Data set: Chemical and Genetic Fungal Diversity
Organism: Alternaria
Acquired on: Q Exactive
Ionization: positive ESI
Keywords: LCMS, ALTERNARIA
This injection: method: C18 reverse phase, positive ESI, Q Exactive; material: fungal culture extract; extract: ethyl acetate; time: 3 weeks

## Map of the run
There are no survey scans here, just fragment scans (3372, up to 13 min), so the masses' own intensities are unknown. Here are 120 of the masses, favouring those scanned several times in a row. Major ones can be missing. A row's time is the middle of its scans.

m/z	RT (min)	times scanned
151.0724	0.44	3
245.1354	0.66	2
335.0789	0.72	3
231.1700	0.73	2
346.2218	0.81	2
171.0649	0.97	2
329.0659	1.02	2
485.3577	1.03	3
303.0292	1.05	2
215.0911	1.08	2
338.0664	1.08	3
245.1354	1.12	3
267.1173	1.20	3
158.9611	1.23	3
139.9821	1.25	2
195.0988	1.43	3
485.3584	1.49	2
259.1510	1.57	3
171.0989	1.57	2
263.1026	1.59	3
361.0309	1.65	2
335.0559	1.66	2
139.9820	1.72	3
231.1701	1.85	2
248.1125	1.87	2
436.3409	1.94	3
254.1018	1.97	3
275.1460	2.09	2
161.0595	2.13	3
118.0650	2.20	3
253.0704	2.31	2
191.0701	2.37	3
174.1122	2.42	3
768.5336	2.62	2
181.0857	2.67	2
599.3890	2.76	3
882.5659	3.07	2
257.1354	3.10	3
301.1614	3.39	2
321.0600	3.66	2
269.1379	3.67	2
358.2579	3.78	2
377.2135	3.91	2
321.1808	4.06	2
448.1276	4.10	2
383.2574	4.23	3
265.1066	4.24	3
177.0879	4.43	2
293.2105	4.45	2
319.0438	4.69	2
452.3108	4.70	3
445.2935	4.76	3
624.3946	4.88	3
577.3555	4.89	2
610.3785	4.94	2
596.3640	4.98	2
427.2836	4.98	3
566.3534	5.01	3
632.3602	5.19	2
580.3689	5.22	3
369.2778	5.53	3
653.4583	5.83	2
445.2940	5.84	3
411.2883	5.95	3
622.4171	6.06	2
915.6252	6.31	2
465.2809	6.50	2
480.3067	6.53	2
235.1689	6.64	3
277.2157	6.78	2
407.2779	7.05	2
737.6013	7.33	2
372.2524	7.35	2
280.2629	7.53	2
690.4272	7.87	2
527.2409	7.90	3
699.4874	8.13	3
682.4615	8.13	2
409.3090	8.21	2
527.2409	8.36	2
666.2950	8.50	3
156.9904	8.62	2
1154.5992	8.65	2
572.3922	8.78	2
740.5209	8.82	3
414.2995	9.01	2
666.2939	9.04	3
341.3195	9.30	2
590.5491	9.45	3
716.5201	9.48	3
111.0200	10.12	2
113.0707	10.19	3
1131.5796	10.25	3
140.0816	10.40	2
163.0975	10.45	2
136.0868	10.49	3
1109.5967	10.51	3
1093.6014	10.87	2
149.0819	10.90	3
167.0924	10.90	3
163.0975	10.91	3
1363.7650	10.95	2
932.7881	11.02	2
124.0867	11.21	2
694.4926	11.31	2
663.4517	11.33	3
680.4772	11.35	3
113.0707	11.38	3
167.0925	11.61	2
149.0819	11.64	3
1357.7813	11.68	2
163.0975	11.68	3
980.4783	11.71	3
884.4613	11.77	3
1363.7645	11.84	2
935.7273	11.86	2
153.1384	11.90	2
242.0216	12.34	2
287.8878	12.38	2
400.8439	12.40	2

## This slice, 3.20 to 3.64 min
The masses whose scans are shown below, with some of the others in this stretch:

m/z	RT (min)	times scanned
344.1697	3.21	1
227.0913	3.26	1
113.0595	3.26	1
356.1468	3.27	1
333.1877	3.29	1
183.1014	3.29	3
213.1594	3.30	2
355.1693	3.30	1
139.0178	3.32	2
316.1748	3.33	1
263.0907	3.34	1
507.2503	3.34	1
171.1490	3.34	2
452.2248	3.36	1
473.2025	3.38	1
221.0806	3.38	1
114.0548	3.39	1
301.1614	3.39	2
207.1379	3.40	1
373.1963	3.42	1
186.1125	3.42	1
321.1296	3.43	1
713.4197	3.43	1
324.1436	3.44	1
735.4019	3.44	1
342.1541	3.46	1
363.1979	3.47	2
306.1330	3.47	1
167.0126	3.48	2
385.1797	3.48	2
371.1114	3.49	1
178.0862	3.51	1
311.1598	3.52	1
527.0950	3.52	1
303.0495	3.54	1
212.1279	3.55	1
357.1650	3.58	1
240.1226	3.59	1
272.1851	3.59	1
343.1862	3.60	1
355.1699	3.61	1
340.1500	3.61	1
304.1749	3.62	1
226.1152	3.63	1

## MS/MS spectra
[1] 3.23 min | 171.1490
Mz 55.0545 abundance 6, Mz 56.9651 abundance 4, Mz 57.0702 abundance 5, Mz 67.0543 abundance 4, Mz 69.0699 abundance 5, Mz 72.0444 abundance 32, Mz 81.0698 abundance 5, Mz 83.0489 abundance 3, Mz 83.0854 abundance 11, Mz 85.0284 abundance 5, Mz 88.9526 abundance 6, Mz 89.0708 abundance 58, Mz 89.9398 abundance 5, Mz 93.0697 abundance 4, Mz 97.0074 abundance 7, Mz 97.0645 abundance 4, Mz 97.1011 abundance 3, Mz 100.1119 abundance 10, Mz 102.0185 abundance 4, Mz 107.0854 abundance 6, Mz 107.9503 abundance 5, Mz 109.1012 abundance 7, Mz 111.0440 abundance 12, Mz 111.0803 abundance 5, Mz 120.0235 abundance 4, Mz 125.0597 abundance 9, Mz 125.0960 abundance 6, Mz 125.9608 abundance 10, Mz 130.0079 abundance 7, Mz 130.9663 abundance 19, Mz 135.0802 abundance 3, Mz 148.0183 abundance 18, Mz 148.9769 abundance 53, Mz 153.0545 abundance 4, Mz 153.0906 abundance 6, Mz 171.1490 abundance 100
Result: [M+H]+ of C9H18N2O; best candidate, uncertain: 3-Cyclohexyl-1,1-dimethylurea, CN(C)C(=O)NC1CCCCC1.

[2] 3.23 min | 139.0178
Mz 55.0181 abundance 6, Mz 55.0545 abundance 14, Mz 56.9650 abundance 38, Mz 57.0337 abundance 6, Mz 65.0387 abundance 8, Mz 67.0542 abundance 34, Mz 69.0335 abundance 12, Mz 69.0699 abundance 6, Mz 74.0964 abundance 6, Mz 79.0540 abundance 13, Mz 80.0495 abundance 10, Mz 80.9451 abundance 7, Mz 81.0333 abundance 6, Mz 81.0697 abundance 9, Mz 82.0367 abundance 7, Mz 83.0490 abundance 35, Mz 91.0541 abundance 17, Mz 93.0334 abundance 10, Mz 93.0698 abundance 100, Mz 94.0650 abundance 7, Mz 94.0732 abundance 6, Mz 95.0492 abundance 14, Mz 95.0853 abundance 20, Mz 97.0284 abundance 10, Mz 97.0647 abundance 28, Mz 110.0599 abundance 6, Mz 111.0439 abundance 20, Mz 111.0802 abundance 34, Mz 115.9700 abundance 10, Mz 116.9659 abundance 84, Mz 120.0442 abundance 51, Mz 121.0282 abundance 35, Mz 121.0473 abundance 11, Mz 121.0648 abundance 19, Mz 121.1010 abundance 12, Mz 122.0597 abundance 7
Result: Low-mass fragments fit 65.0387 C5H5+, 57.0337 C3H5O+, 55.0545 C4H7+.

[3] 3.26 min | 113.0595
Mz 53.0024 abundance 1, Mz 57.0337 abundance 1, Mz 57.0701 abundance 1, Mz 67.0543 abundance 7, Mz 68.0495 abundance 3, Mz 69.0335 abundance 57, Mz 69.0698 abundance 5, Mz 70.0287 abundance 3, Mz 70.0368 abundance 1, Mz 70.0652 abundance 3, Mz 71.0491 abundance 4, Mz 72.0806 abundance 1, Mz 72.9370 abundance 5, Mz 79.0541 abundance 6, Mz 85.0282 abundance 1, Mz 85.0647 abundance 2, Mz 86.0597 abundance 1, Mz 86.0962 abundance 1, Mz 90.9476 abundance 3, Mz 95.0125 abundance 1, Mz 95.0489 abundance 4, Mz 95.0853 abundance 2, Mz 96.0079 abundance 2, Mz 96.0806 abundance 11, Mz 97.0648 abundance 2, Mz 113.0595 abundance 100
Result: [M+H-H2O]+ of C6H10O3; best candidate, uncertain: (Hydroxyethyl)methacrylate, C=C(C)C(=O)OCCO. Estimated probability 0.66.
Peak formulas, by exact mass: 67.0543 C5H7+ (CH2O2 lost); 69.0335 C4H5O+ (C2H4O lost); 69.0698 C5H9+ (CO2 lost); 71.0491 C4H7O+ (C2H2O lost); 95.0489 C6H7O+ (H2O lost); 113.0595 C6H9O2+ precursor
Chance of each structure for C6H10O3 [M+H-H2O]+: 0.66 (Hydroxyethyl)methacrylate, C=C(C)C(=O)OCCO; 0.34 other

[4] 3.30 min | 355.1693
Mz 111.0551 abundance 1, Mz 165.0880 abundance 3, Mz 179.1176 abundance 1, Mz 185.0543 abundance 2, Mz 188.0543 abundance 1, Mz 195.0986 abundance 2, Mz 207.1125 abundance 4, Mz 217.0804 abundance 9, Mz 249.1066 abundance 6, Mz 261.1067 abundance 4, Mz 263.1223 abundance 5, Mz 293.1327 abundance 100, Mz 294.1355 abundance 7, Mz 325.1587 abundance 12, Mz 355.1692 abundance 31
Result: Best ion formula, uncertain: C12H24N6NaO5+. Estimated probability 0.67.
Peak formulas, by exact mass: 249.1066 C8H14N6NaO2+ (C4H10O3 lost); 263.1223 C9H16N6NaO2+ (C3H8O3 lost); 293.1327 C10H18N6NaO3+ (C2H6O2 lost); 325.1587 C11H22N6NaO4+ (CH2O lost); 355.1692 C12H24N6NaO5+ precursor
Chance of each structure for C12H24N6O5 [M+Na]+: 0.20 COCN(COC)c1nc(NCO)nc(N(COC)COC)n1; 0.15 COCNc1nc(N(CO)COC)nc(N(COC)COC)n1; 0.65 other

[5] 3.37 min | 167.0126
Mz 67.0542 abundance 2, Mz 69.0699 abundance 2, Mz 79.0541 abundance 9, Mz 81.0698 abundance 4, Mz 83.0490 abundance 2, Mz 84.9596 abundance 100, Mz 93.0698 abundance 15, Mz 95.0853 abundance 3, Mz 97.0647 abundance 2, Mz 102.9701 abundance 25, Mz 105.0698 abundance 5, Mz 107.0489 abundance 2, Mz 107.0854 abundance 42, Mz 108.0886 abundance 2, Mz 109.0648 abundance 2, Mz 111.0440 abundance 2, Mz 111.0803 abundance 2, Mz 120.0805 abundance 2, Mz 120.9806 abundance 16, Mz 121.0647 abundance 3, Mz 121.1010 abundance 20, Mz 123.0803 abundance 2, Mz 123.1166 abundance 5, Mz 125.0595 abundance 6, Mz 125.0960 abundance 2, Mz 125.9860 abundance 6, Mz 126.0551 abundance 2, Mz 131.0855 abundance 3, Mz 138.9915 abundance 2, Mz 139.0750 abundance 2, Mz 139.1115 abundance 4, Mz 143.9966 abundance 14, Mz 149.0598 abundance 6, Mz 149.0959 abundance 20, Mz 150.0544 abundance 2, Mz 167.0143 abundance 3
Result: Reads as inorganic or metal-containing ion. A better scan would help confirm this. Estimated probability 0.78.

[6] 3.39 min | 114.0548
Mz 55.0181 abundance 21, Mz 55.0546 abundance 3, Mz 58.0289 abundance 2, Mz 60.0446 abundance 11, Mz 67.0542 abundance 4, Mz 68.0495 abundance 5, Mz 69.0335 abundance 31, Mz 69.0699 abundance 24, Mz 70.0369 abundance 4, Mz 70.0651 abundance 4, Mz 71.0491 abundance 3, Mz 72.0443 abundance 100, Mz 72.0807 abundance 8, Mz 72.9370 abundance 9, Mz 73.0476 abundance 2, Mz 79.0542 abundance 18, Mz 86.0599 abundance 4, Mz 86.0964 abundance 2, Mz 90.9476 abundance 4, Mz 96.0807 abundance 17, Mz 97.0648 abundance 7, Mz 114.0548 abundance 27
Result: Composition C5H8NO2+; not identified further. Estimated probability 1.00.
Peak formulas, by exact mass: 55.0181 C3H3O+ (C2H5NO lost); 60.0446 C2H6NO+ (C3H2O lost); 68.0495 C4H6N+ (CH2O2 lost); 69.0335 C4H5O+ (CH3NO lost); 70.0651 C4H8N+ (CO2 lost); 72.0443 C3H6NO+ (C2H2O lost); 86.0599 C4H8NO+ (CO lost); 114.0548 C5H8NO2+ precursor
Chance of each structure: 0.06 N-formyl-N-methylprop-2-enamide, C=CC(=O)N(C)C=O as [M+H]+; 0.05 N-Acetyl-beta-alanine, CC(=O)NCCC(=O)O as [M+H-H2O]+; 0.03 N-ethenyl-N-formylacetamide, C=CN(C=O)C(C)=O as [M+H]+; 0.03 Glutarimide, O=C1CCCC(=O)N1 as [M+H]+; 0.83 other

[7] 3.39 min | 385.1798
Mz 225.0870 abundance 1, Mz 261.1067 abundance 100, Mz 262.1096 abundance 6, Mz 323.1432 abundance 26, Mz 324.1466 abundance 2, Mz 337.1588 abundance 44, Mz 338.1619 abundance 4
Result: Best ion formula, uncertain: C13H26N6NaO6+. Estimated probability 0.67.
Peak formulas, by exact mass: 323.1432 C11H20N6NaO4+ (C2H6O2 lost); 337.1588 C12H22N6NaO4+ (CH4O2 lost)
Chance of each structure for C13H26N6O6 [M+Na]+: 0.32 COCN(COC)c1nc(N(CO)CO)nc(N(COC)COC)n1; 0.12 COCN(CO)c1nc(N(CO)COC)nc(N(COC)COC)n1; 0.56 other

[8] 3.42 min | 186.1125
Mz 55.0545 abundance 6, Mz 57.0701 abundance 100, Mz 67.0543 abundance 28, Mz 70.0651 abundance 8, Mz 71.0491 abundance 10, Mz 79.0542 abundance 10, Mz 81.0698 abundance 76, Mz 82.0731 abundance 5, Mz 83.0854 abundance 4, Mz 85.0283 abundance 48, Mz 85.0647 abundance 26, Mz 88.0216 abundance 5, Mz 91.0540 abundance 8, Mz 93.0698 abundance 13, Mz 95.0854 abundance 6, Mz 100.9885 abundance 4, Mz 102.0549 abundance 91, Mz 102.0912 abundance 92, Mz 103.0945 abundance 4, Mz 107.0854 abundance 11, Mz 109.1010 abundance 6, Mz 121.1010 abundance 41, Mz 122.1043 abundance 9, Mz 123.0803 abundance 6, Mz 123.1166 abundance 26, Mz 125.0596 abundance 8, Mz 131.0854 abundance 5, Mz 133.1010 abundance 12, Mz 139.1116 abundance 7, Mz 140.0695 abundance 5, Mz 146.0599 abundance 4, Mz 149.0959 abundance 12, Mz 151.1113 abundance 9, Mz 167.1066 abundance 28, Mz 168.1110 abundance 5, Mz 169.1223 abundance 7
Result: Likely formula C9H15NO3 ([M+H]+, ion C9H16NO3+). Estimated probability 0.82.
Peak formulas, by exact mass: 55.0545 C4H7+ (C5H9NO3 lost); 57.0701 C4H9+ (C5H7NO3 lost); 67.0543 C5H7+ (C4H9NO3 lost); 70.0651 C4H8N+ (C5H8O3 lost); 71.0491 C4H7O+ (C5H9NO2 lost); 79.0542 C6H7+ (C3H9NO3 lost); 81.0698 C6H9+ (C3H7NO3 lost); 83.0854 C6H11+ (C3H5NO3 lost); 85.0283 C4H5O2+ (C5H11NO lost); 85.0647 C5H9O+ (C4H7NO2 lost); 91.0540 C7H7+; 93.0698 C7H9+ (C2H7NO3 lost); 95.0854 C7H11+ (C2H5NO3 lost); 102.0549 C4H8NO2+ (C5H8O lost); 102.0912 C5H12NO+ (C4H4O2 lost); 107.0854 C8H11+ (CH5NO3 lost); 109.1010 C8H13+ (CH3NO3 lost); 123.0803 C8H11O+ (CH5NO2 lost); 125.0596 C7H9O2+ (C2H7NO lost); 140.0695 C7H10NO2+ (C2H6O lost)
Chance of each structure for C9H15NO3 [M+H]+: 0.07 CC(=O)CC(=O)NC(=O)CC(C)C (in silico); 0.06 2-methyl-N-(3-oxobutanoyl)butanamide, CCC(C)C(=O)NC(=O)CC(C)=O; 0.04 N-(3-oxobutanoyl)pentanamide, CCCCC(=O)NC(=O)CC(C)=O; 0.83 other

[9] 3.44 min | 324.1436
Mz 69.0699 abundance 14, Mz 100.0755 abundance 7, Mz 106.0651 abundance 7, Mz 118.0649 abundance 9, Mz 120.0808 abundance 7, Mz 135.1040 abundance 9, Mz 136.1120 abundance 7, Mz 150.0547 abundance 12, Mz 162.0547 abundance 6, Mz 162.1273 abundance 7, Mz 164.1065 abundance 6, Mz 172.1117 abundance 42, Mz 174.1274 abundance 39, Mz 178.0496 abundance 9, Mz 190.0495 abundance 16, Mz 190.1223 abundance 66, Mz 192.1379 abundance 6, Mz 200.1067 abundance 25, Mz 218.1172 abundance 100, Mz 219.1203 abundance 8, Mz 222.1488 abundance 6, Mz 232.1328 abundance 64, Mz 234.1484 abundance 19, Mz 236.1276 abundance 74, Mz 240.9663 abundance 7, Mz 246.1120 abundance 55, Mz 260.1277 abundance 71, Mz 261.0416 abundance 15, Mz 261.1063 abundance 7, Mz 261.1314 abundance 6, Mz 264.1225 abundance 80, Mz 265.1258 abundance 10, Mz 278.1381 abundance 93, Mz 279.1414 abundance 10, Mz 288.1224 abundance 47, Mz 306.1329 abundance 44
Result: Likely formula C16H21NO6 ([M+H]+, ion C16H22NO6+). Estimated probability 0.88.
Peak formulas, by exact mass: 69.0699 C5H9+; 100.0755 C5H10NO+; 106.0651 C7H8N+; 118.0649 C8H8N+; 120.0808 C8H10N+; 136.1120 C9H14N+ (C7H8O6 lost); 150.0547 C8H8NO2+ (C8H14O4 lost); 162.0547 C9H8NO2+ (C7H14O4 lost); 162.1273 C11H16N+ (C5H6O6 lost); 164.1065 C10H14NO+ (C6H8O5 lost); 172.1117 C12H14N+ (C4H8O6 lost); 174.1274 C12H16N+ (C4H6O6 lost); 178.0496 C9H8NO3+ (C7H14O3 lost); 190.0495 C10H8NO3+ (C6H14O3 lost); 190.1223 C12H16NO+ (C4H6O5 lost); 192.1379 C12H18NO+ (C4H4O5 lost); 200.1067 C13H14NO+ (C3H8O5 lost); 218.1172 C13H16NO2+ (C3H6O4 lost); 222.1488 C13H20NO2+ (C3H2O4 lost); 232.1328 C14H18NO2+ (C2H4O4 lost); 234.1484 C14H20NO2+ (C2H2O4 lost); 236.1276 C13H18NO3+ (C3H4O3 lost); 246.1120 C14H16NO3+ (C2H6O3 lost); 260.1277 C15H18NO3+ (CH2O2 + H2O lost); 264.1225 C14H18NO4+ (C2H4O2 lost); 278.1381 C15H20NO4+ (CH2O2 lost); 288.1224 C16H18NO4+ (2 H2O lost); 306.1329 C16H20NO5+ (H2O lost)

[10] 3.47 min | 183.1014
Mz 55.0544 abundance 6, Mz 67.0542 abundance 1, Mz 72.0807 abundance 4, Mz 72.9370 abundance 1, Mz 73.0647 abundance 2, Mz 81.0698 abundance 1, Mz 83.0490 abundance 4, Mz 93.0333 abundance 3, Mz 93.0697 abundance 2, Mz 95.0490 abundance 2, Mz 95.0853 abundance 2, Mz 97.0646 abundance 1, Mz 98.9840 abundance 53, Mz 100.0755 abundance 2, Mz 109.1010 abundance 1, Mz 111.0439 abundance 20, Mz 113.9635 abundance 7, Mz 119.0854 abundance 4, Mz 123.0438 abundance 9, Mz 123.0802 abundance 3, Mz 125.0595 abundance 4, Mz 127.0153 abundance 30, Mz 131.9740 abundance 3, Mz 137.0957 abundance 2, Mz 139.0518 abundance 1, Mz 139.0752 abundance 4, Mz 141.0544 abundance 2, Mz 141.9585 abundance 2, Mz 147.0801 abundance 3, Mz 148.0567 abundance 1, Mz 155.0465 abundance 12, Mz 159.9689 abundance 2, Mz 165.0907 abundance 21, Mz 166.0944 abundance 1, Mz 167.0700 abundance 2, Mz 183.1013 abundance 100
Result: Composition C10H15O3+; not identified further.

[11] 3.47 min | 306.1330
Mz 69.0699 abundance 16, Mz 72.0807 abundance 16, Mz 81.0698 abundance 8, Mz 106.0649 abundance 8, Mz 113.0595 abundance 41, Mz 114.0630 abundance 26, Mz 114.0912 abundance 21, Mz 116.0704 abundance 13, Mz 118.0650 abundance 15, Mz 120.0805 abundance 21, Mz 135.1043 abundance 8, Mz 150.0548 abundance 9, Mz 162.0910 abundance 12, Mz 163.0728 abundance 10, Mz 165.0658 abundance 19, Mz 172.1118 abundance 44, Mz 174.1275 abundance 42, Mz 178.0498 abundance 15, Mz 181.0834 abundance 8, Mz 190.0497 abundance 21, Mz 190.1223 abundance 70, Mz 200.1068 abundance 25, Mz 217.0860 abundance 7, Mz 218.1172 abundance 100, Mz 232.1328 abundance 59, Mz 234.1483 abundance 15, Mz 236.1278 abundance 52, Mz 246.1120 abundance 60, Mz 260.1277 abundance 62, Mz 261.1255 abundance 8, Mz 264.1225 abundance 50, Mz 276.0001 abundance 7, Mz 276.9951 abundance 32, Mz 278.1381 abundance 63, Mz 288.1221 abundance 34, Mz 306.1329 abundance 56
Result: Comes out with scan 9, and together they fit one molecule, C16H21NO6, as [M+H]+ there and [M+H-H2O]+ here. That would make the ion C16H20NO5+.
Peak formulas, by exact mass: 69.0699 C5H9+; 72.0807 C4H10N+; 81.0698 C6H9+; 106.0649 C7H8N+; 113.0595 C6H9O2+ (C10H11NO3 lost); 114.0912 C6H12NO+ (C10H8O4 lost); 116.0704 C5H10NO2+ (C11H10O3 lost); 118.0650 C8H8N+ (C8H12O5 lost); 120.0805 C8H10N+ (C8H10O5 lost); 150.0548 C8H8NO2+ (C8H12O3 lost); 162.0910 C10H12NO+ (C6H8O4 lost); 172.1118 C12H14N+ (C4H6O5 lost); 174.1275 C12H16N+ (C4H4O5 lost); 178.0498 C9H8NO3+ (C7H12O2 lost); 190.0497 C10H8NO3+ (C6H12O2 lost); 190.1223 C12H16NO+ (C4H4O4 lost); 200.1068 C13H14NO+ (C3H6O4 lost); 217.0860 C13H13O3+ (C3H7NO2 lost); 218.1172 C13H16NO2+ (C3H4O3 lost); 232.1328 C14H18NO2+ (C2H2O3 lost); 234.1483 C14H20NO2+ (C2O3 lost); 236.1278 C13H18NO3+ (C3H2O2 lost); 246.1120 C14H16NO3+ (C2H4O2 lost); 260.1277 C15H18NO3+ (CH2O2 lost); 264.1225 C14H18NO4+ (C2H2O lost); 278.1381 C15H20NO4+ (CO lost); 288.1221 C16H18NO4+ (H2O lost); 306.1329 C16H20NO5+ precursor

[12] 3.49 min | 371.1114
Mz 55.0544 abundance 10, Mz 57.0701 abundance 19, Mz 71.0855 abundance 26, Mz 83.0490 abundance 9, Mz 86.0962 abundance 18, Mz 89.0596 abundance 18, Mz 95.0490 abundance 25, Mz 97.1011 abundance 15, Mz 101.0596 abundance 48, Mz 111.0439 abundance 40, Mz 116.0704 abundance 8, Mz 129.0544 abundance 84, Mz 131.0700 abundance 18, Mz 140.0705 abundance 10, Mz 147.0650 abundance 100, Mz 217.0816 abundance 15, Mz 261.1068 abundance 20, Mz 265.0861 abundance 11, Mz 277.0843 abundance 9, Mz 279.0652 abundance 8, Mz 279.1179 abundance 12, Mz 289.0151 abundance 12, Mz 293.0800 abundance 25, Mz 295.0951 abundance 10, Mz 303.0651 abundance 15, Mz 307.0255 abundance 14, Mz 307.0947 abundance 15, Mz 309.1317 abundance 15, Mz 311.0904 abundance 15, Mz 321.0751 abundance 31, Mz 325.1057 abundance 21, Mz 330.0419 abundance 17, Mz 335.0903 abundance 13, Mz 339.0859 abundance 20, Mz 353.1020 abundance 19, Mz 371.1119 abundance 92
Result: Level 4: C20H19O7+.
Peak formulas, by exact mass: 55.0544 C4H7+; 57.0701 C4H9+; 71.0855 C5H11+; 83.0490 C5H7O+; 89.0596 C4H9O2+; 95.0490 C6H7O+; 101.0596 C5H9O2+; 111.0439 C6H7O2+; 129.0544 C6H9O3+; 131.0700 C6H11O3+; 147.0650 C6H11O4+; 265.0861 C17H13O3+ (C3H6O4 lost); 279.0652 C17H11O4+ (C3H8O3 lost); 293.0800 C18H13O4+ (C2H6O3 lost); 295.0951 C18H15O4+ (C2H4O3 lost); 303.0651 C19H11O4+; 307.0947 C19H15O4+ (CH2O2 + H2O lost); 311.0904 C18H15O5+ (C2H4O2 lost); 321.0751 C19H13O5+; 325.1057 C19H17O5+ (CH2O2 lost); 335.0903 C20H15O5+ (2 H2O lost); 339.0859 C19H15O6+ (CH4O lost); 353.1020 C20H17O6+ (H2O lost); 371.1119 C20H19O7+ precursor

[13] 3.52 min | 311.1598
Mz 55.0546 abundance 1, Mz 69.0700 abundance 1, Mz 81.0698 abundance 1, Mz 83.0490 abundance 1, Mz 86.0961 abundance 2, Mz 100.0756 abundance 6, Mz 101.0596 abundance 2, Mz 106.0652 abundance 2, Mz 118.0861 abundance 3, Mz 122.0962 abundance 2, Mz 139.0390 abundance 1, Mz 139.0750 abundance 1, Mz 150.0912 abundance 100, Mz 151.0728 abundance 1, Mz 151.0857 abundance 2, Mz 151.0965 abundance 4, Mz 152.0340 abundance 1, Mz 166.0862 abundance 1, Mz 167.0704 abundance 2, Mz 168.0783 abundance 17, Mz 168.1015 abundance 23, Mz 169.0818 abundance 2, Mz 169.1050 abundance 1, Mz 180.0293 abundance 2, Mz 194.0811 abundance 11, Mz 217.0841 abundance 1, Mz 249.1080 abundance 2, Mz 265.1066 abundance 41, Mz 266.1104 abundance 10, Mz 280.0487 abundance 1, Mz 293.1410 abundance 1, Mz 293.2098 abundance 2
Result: Tentative formulas, best first: C15H23N2O5+ 0.58. Top candidate: [M+H]+ of C15H22N2O5. Under C15H23N2O5+: assigned ions: 265.1066 C14H17O5+, 194.0811 C10H12NO3+, 168.1015 C9H14NO2+, 150.0912 C9H12NO+, 100.0756 C5H10NO+. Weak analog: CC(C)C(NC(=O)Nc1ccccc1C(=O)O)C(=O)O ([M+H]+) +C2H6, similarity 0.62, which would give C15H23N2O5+.

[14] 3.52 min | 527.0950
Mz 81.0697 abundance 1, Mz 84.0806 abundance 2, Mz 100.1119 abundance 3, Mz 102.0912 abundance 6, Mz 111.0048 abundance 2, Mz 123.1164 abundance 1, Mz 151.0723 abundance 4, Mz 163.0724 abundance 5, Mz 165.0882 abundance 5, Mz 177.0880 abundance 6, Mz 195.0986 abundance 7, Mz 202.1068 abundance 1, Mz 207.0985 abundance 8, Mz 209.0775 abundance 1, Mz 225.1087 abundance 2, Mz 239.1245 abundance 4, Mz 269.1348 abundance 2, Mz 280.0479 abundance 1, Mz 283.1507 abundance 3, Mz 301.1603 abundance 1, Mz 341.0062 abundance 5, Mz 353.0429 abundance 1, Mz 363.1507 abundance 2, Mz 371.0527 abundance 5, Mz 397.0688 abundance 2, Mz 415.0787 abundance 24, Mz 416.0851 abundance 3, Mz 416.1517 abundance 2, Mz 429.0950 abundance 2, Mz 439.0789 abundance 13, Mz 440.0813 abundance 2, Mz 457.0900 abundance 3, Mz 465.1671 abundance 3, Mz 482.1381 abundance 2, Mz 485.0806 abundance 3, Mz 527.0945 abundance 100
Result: Low-mass fragments fit 123.1164 C9H15+, 102.0912 C5H12NO+, 100.1119 C6H14N+, 84.0806 C5H10N+. Tentative formulas, best first: C15H24N2NaO17+ 0.10.

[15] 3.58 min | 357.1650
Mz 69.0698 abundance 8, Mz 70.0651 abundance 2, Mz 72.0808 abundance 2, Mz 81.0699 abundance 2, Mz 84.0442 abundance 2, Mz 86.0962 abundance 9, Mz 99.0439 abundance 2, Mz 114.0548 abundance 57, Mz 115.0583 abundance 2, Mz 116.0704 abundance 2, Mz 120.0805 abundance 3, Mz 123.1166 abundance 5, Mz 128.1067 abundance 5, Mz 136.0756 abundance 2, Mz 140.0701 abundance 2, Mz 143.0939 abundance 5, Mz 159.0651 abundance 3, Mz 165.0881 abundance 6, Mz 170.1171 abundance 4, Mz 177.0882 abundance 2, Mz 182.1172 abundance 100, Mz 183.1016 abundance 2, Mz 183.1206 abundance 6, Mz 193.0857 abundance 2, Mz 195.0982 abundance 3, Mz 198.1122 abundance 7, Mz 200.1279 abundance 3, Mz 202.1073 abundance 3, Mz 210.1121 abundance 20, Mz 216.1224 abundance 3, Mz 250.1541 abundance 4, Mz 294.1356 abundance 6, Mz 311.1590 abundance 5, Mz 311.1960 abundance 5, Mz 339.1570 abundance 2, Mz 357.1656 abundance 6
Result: Likely formula C16H24N2O7 ([M+H]+, ion C16H25N2O7+). Estimated probability 0.90. Class: Carboxylic acids and derivatives.
Peak formulas, by exact mass: 69.0698 C5H9+; 86.0962 C5H12N+; 114.0548 C5H8NO2+; 123.1166 C9H15+; 128.1067 C7H14NO+; 182.1172 C10H16NO2+ (C6H9NO5 lost); 198.1122 C10H16NO3+ (C6H9NO4 lost); 210.1121 C11H16NO3+ (C5H9NO4 lost); 311.1590 C15H23N2O5+ (CH2O2 lost); 357.1656 C16H25N2O7+ precursor

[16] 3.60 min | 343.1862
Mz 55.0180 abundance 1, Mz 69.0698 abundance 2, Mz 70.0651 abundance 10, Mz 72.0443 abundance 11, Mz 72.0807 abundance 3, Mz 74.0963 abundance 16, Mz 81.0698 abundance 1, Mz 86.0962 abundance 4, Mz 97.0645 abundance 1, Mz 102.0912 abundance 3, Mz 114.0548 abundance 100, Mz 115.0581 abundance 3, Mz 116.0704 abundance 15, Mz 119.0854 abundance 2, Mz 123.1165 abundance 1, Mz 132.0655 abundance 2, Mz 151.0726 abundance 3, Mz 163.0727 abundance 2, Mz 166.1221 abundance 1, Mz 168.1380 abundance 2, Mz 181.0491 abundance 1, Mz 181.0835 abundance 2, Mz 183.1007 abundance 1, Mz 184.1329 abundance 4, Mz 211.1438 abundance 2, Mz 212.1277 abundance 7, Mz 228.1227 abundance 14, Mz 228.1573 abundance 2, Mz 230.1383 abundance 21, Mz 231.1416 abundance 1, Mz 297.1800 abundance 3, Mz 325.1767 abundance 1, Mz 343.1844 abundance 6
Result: Composition C16H27N2O6+; not identified further. Estimated probability 1.00.
Peak formulas, by exact mass: 70.0651 C4H8N+; 72.0443 C3H6NO+; 74.0963 C4H12N+; 86.0962 C5H12N+; 114.0548 C5H8NO2+; 116.0704 C5H10NO2+; 212.1277 C11H18NO3+ (C5H9NO3 lost); 228.1227 C11H18NO4+ (C5H9NO2 lost); 230.1383 C11H20NO4+ (C5H7NO2 lost); 343.1844 C16H27N2O6+ precursor

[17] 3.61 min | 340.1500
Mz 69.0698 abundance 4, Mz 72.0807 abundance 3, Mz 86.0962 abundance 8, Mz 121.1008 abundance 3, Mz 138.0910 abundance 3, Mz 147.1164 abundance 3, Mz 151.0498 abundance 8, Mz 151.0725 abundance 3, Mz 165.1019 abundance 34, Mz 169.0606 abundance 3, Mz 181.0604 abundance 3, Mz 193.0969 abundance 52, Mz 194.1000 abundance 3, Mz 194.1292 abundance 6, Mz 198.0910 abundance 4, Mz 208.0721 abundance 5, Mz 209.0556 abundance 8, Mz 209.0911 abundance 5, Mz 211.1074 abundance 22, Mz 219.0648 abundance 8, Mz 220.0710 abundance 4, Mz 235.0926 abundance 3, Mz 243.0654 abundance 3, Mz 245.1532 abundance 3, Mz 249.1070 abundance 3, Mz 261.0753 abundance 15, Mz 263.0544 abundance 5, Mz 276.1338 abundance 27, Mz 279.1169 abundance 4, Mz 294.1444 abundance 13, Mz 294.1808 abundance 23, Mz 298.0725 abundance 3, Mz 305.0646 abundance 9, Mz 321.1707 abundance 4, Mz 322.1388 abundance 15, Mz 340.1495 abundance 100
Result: Best ion formula, uncertain: C15H22N3O6+. Estimated probability 0.87.
Peak formulas, by exact mass: 69.0698 C5H9+; 72.0807 C4H10N+; 86.0962 C5H12N+; 121.1008 C9H13+; 138.0910 C8H12NO+; 147.1164 C11H15+ (C4H7N3O6 lost); 151.0498 C7H7N2O2+ (C8H15NO4 lost); 165.1019 C9H13N2O+ (C6H9NO5 lost); 169.0606 C7H9N2O3+ (C8H13NO3 lost); 181.0604 C8H9N2O3+ (C7H13NO3 lost); 193.0969 C10H13N2O2+ (C5H9NO4 lost); 194.1292 C10H16N3O+ (C5H6O5 lost); 198.0910 C13H12NO+; 208.0721 C9H10N3O3+ (C6H12O3 lost); 209.0556 C9H9N2O4+ (C6H13NO2 lost); 209.0911 C10H13N2O3+ (C5H9NO3 lost); 211.1074 C10H15N2O3+ (C5H7NO3 lost); 219.0648 C12H11O4+ (C3H11N3O2 lost); 220.0710 C10H10N3O3+ (C5H12O3 lost); 235.0926 C8H15N2O6+ (C7H7N lost); 243.0654 C14H11O4+; 249.1070 C9H17N2O6+ (C6H5N lost); 261.0753 C14H13O5+; 276.1338 C14H18N3O3+ (CH2O2 + H2O lost); 294.1444 C14H20N3O4+ (CH2O2 lost); 322.1388 C15H20N3O5+ (H2O lost); 340.1495 C15H22N3O6+ precursor

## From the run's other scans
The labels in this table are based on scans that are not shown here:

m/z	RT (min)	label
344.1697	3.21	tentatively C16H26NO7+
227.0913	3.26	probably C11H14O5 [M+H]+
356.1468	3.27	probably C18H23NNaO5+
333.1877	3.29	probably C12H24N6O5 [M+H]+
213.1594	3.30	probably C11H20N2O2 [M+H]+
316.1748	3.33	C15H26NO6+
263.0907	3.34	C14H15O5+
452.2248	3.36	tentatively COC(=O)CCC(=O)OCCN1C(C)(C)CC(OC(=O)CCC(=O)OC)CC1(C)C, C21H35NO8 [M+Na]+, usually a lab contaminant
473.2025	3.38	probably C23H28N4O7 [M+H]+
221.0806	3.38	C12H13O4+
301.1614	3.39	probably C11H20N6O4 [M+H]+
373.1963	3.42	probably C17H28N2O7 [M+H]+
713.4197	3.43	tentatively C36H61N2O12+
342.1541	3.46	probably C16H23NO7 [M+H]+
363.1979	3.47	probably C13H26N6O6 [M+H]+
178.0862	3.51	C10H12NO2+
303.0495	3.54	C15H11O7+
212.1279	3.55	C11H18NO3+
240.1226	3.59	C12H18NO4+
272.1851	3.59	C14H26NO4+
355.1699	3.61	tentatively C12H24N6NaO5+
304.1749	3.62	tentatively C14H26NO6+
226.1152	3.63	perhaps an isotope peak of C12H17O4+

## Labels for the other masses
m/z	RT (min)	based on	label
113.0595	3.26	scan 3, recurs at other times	tentatively (Hydroxyethyl)methacrylate, C6H10O3 [M+H-H2O]+, usually a lab contaminant (perhaps background, or a peak's tail)
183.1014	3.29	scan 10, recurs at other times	probably C10H15O3+ (perhaps background, or a peak's tail)
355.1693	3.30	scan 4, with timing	probably [M+Na]+ of the molecule that gives 333.1877 (C12H24N6O5)
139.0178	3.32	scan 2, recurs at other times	unlabelled (perhaps background, or a peak's tail)
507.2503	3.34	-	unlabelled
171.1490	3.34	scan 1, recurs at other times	tentatively 3-Cyclohexyl-1,1-dimethylurea, C9H18N2O [M+H]+ (perhaps background, or a peak's tail)
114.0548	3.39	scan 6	C5H8NO2+
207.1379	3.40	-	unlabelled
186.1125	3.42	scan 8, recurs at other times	probably C9H15NO3 [M+H]+ (perhaps background, or a peak's tail)
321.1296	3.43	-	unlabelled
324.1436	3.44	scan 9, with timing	probably [M+H-H2O]+ of the molecule that gives 342.1541 (C16H23NO7)
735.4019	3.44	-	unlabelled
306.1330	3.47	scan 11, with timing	probably [M+H-2H2O]+ of the molecule that gives 342.1541 (C16H23NO7)
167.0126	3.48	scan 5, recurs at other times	probably an inorganic or metal-containing ion (perhaps background, or a peak's tail)
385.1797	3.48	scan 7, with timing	probably [M+Na]+ of the molecule that gives 363.1979 (C13H26N6O6)
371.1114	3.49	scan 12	C20H19O7+
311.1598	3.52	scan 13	unlabelled
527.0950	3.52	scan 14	unlabelled
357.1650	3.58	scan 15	probably C16H24N2O7 [M+H]+
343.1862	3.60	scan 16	C16H27N2O6+
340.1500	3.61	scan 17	tentatively C15H22N3O6+

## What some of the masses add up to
- At 3.29 min, 2 masses probably come from one molecule, C12H24N6O5: 333.1877 [M+H]+ and 355.1693 [M+Na]+.
- At 3.46 min, 3 masses probably come from one molecule, C16H23NO7: 342.1541 [M+H]+, 324.1436 [M+H-H2O]+ and 306.1330 [M+H-2H2O]+.
- At 3.47 min, 2 masses probably come from one molecule, C13H26N6O6: 363.1979 [M+H]+ and 385.1797 [M+Na]+.